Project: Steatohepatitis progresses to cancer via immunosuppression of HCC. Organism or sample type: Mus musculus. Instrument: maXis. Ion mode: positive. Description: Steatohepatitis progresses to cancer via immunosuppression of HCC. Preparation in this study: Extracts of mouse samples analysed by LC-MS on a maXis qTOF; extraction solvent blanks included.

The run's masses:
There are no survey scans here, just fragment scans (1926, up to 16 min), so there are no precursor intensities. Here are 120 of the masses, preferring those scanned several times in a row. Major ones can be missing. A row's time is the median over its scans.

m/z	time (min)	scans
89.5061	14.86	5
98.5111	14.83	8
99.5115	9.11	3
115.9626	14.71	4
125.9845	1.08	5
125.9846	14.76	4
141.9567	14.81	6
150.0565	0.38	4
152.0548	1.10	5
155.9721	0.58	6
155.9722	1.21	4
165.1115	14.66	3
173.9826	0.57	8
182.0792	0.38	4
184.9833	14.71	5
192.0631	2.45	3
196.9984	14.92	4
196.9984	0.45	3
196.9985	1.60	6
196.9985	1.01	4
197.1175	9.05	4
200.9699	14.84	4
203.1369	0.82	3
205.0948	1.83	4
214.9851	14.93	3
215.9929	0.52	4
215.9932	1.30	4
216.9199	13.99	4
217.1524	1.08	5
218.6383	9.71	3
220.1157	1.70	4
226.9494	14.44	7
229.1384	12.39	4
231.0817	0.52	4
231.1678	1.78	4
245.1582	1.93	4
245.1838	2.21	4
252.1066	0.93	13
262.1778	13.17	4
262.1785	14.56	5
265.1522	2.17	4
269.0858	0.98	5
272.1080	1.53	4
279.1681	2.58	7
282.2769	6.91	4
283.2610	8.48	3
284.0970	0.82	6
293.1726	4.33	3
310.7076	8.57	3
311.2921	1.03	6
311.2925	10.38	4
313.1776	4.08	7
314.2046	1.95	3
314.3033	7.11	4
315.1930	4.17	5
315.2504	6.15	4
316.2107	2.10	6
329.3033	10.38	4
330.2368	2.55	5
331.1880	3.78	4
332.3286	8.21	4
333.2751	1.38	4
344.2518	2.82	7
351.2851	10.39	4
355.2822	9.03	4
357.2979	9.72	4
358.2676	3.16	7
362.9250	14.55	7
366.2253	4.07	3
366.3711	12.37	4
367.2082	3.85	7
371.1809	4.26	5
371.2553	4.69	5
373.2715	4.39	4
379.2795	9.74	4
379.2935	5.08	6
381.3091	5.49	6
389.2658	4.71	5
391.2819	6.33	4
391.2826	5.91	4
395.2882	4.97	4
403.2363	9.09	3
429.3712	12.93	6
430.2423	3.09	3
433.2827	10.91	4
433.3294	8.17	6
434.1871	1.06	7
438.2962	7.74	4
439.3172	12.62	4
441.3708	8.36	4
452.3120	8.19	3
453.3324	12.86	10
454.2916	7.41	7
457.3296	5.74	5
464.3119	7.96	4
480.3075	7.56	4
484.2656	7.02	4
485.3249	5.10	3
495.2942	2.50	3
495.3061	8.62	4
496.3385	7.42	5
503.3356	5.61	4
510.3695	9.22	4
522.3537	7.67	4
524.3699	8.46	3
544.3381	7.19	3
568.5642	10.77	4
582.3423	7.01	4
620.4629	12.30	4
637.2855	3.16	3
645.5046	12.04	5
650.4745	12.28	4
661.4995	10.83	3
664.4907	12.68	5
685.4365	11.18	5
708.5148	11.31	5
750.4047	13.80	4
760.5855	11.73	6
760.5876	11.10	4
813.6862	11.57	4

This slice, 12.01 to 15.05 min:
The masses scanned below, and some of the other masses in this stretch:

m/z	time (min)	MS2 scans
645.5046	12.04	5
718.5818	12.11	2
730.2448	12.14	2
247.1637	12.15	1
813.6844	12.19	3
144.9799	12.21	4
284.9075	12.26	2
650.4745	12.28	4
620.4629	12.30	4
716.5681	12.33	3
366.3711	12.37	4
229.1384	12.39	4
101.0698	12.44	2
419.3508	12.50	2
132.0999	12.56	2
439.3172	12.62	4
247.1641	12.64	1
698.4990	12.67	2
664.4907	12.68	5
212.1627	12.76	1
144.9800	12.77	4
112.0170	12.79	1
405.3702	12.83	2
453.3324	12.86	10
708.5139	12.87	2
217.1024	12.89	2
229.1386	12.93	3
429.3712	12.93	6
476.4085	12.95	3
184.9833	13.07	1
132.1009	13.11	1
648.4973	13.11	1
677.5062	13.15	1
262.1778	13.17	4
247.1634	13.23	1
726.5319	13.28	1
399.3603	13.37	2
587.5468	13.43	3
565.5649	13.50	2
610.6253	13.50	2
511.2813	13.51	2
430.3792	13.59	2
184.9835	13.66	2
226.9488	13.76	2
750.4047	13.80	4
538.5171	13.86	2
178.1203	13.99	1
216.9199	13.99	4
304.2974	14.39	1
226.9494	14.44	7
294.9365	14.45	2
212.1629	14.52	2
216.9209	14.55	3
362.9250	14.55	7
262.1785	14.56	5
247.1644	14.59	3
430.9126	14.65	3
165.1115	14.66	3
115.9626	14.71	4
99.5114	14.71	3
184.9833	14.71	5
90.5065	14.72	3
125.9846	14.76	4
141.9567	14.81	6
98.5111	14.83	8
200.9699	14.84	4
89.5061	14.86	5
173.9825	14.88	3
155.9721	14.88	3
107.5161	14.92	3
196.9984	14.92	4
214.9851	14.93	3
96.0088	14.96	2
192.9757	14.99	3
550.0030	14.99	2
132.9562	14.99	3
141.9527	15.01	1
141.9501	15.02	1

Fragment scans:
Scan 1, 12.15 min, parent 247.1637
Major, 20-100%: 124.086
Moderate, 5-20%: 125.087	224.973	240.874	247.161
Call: Best ion formula, uncertain: C12H19N6+. A better scan would help confirm this.
Assigned peaks: 124.086 = C6H10N3+ (loss of C6H9N3)

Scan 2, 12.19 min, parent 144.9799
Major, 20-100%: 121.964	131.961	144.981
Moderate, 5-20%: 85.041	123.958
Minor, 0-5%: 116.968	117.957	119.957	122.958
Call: Reads as inorganic or metal-containing ion.

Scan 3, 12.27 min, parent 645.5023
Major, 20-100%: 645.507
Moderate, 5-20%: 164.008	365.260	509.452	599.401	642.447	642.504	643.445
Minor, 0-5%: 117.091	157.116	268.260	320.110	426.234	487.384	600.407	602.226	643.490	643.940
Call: Best ion formula, uncertain: C40H69O6+. A better scan would help confirm this.

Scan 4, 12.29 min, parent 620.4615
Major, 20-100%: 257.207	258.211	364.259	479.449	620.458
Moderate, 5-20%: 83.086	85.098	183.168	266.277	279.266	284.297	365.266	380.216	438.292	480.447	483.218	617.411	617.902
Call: Best ion formula, uncertain: C33H67NO7P+.

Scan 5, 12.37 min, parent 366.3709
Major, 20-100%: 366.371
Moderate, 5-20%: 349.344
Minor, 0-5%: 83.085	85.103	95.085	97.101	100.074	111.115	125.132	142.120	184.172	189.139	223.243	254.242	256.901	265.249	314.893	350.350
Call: Tentatively the lipid FA 24:1 amide (C24H47NO, [M+H]+).

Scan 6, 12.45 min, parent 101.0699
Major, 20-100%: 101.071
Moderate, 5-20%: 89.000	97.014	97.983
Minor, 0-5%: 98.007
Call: Best ion formula, uncertain: C4H9N2O+. A better scan would help confirm this.

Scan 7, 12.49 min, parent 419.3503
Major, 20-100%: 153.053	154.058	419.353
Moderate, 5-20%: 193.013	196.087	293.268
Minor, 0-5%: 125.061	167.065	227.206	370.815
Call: Best ion formula, uncertain: C27H47O3+. A better scan would help confirm this. Much of the strong signal is not assigned to this ion.

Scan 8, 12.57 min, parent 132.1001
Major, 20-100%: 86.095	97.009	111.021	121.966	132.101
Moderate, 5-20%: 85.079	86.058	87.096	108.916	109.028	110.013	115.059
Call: Ion C6H14NO2+, likely [M+H]+ of C6H13NO2; structure open.

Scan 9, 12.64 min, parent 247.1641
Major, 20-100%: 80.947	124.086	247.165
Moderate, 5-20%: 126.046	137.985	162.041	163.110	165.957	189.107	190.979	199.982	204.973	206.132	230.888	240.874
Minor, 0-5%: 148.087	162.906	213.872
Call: Best ion formula, uncertain: C12H19N6+. A better scan would help confirm this.
Assigned peaks: 247.165 = precursor; 148.087 = C8H10N3+ (loss of C4H9N3); 124.086 = C6H10N3+ (loss of C6H9N3)

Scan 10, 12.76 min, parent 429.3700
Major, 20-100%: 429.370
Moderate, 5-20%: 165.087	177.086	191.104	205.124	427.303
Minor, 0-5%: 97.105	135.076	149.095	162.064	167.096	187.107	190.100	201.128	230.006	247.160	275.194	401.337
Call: Best ion formula, uncertain: C29H49O2+.

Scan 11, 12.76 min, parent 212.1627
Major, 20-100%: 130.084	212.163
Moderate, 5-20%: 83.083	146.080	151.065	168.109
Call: The ion is C12H22NO2+. A better scan would help confirm this.

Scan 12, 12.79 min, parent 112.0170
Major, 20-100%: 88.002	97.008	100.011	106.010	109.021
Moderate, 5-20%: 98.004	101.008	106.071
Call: Best ion formula, uncertain: CH7NO3P+. A better scan would help confirm this. Much of the strong signal is not assigned to this ion.

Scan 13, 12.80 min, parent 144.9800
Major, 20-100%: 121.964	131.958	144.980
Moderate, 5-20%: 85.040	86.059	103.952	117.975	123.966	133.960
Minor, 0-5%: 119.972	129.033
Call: Reads as inorganic or metal-containing ion.

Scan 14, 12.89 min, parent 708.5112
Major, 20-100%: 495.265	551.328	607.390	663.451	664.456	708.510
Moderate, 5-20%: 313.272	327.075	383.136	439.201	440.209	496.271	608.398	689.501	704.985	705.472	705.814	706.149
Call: Mass differences fit C2H7N to 663.451. Candidate ion formulas, none certain: C46H66N3O3+, score 0.36. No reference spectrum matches.

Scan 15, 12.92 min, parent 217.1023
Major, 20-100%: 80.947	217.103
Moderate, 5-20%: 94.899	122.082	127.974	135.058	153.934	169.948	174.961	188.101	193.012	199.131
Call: Reads as inorganic or metal-containing ion. A better scan would help confirm this.

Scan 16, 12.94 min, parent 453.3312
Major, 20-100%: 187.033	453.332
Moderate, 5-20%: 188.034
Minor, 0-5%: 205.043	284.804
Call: Best ion formula, uncertain: C30H45O3+. A better scan would help confirm this.

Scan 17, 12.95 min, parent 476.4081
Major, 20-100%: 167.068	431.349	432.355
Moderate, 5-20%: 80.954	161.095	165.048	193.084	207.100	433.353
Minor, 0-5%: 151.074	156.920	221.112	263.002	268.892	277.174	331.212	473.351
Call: Best ion formula, uncertain: C30H54NO3+. A better scan would help confirm this.
Assigned peaks: 431.349 = C28H47O3+ (loss of C2H7N); 207.100 = C12H15O3+; 193.084 = C11H13O3+; 161.095 = C11H13O+; 151.074 = C9H11O2+

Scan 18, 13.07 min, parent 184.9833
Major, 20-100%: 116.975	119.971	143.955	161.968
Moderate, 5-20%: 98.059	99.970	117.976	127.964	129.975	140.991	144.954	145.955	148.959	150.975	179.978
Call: Reads as inorganic or metal-containing ion.

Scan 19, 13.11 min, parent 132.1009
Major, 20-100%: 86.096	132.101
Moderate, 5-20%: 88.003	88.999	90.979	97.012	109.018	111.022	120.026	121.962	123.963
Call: The ion is C6H14NO2+. A better scan would help confirm this.

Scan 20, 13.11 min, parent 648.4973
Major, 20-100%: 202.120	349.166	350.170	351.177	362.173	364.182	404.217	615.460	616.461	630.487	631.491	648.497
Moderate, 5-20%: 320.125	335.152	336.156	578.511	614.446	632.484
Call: Mass differences fit H2O to 630.487. Candidate ion formulas, none certain: C37H66N3O6+, score 0.11. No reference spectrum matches.

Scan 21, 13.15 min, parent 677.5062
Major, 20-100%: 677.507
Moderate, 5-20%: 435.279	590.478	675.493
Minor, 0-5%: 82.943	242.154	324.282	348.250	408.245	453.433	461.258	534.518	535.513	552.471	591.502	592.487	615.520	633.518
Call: Ion C37H70N2NaO7+, likely [M+Na]+ of C37H70N2O7; structure open. Another ion of the same compound would help confirm this.
Assigned peaks: 677.507 = precursor; 633.518 = C36H70N2NaO5+ (loss of CO2); 552.471 = C35H63NNaO2+ (loss of C2H7NO5); 453.433 = C29H57O3+; 435.279 = C22H40N2NaO5+

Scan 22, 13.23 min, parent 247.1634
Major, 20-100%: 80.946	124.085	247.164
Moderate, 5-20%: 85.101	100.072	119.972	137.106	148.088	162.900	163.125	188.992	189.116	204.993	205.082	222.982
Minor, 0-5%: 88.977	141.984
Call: Best ion formula, uncertain: C11H23N2O4+. A better scan would help confirm this.

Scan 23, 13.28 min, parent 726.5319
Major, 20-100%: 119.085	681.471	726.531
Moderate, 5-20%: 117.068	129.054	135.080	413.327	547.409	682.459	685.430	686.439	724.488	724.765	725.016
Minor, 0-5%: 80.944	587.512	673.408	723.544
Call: Mass differences fit C2H7N to 681.471. Candidate ion formulas, none certain: C44H72NO7+, score 0.18. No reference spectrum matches.

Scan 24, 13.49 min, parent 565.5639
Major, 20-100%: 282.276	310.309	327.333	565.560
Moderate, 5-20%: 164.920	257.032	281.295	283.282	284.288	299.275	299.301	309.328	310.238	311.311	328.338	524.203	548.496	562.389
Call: Best ion formula, uncertain: C36H73N2O2+.
Assigned peaks: 565.560 = precursor; 327.333 = C20H43N2O+; 310.309 = C20H40NO+; 309.328 = C20H41N2+; 299.275 = C22H35+; 282.276 = C18H36NO+; 281.295 = C18H37N2+
Structure candidates for C36H72N2O2 [M+H]+, most likely first: 0.32 N-[2-(hexadecanoylamino)ethyl]octadecanamide, CCCCCCCCCCCCCCCCCC(=O)NCCNC(=O)CCCCCCCCCCCCCCC; 0.09 N-[4-(hexadecanoylamino)butyl]hexadecanamide, CCCCCCCCCCCCCCCC(=O)NCCCCNC(=O)CCCCCCCCCCCCCCC; 0.59 something else

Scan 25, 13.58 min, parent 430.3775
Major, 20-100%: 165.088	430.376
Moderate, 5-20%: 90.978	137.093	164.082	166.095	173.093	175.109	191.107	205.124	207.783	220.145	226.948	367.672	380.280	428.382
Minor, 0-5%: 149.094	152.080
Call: Best ion formula, uncertain: C29H49O2+. The selected precursor is its M+1 isotope peak.

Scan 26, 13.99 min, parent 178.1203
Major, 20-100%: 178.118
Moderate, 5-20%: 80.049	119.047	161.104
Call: Best ion formula, uncertain: C9H17NNaO+.
Assigned peaks: 178.118 = precursor; 119.047 = C6H8NaO+ (loss of C3H9N); 80.049 = C5H6N+
Structure candidates for C9H17NO [M+Na]+, most likely first: 0.11 Triacetonamine, CC1(C)CC(=O)CC(C)(C)N1; 0.89 something else

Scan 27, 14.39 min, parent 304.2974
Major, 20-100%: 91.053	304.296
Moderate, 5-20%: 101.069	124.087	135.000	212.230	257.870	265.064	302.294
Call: The ion is C21H38N+. A better scan would help confirm this.

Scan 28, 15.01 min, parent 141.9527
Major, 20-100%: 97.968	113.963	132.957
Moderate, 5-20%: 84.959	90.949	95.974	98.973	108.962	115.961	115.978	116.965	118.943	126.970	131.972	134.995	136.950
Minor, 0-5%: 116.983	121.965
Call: Reads as inorganic or metal-containing ion.

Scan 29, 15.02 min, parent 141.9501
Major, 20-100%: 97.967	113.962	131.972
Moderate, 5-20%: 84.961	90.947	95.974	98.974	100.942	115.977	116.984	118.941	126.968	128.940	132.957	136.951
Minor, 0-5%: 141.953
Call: Reads as inorganic or metal-containing ion.

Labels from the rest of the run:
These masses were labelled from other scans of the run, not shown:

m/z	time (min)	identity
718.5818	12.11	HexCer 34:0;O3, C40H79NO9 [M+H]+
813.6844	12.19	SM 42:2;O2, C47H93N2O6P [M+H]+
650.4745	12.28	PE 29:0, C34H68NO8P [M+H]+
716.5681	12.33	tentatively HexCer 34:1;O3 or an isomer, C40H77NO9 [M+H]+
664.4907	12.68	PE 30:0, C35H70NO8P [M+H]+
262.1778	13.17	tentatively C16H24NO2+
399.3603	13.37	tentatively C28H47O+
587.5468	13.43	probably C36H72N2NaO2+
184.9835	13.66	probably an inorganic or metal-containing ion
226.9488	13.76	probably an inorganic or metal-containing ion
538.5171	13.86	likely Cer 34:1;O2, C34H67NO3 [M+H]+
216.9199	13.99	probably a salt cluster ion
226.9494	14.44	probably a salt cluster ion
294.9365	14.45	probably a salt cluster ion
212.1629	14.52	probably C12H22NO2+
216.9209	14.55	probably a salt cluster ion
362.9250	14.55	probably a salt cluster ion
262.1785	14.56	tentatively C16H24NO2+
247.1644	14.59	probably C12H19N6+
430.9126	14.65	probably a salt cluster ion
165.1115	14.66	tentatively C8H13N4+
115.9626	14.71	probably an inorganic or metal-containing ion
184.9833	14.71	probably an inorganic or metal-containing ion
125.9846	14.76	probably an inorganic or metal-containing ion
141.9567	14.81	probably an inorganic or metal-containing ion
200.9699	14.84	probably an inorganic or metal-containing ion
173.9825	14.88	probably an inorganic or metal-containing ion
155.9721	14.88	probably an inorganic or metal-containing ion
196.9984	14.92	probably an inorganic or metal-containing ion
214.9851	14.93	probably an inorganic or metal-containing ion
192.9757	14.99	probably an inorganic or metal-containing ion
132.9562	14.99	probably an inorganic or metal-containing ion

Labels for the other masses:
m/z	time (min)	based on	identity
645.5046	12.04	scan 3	tentatively C40H69O6+
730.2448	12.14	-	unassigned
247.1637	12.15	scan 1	tentatively C12H19N6+
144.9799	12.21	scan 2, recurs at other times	probably an inorganic or metal-containing ion (perhaps background, or a peak's tail)
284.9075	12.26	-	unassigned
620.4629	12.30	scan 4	tentatively C33H67NO7P+
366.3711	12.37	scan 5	tentatively FA 24:1 amide, C24H47NO [M+H]+
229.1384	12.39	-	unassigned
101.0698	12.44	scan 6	tentatively C4H9N2O+
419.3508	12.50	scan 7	tentatively C27H47O3+ (the spectrum may be mixed)
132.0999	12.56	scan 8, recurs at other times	probably C6H13NO2 [M+H]+ (perhaps background, or a peak's tail)
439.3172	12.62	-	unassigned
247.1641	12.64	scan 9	tentatively C12H19N6+
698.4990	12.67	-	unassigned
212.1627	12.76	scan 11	probably C12H22NO2+
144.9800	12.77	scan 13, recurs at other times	probably an inorganic or metal-containing ion (perhaps background, or a peak's tail)
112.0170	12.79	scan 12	tentatively CH7NO3P+ (the spectrum may be mixed)
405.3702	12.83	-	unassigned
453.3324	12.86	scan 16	tentatively C30H45O3+
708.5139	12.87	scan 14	unassigned
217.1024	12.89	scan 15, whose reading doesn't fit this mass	unassigned
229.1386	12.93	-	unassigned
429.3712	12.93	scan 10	tentatively C29H49O2+
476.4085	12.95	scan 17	tentatively C30H54NO3+
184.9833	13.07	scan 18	probably an inorganic or metal-containing ion
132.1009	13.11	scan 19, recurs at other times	probably C6H14NO2+ (perhaps background, or a peak's tail)
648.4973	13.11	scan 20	unassigned
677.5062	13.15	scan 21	probably C37H70N2O7 [M+Na]+
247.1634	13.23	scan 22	tentatively C11H23N2O4+
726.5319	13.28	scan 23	unassigned
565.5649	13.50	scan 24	tentatively C36H73N2O2+
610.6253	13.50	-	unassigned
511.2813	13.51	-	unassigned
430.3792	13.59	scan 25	perhaps an isotope peak of C29H49O2+
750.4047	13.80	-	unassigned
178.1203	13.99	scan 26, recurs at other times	tentatively C9H17NNaO+ (perhaps background, or a peak's tail)
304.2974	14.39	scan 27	probably C21H38N+
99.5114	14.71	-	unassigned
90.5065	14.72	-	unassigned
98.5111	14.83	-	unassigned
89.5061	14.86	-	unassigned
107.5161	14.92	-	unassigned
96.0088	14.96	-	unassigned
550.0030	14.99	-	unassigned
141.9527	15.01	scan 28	probably an inorganic or metal-containing ion
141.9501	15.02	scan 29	probably an inorganic or metal-containing ion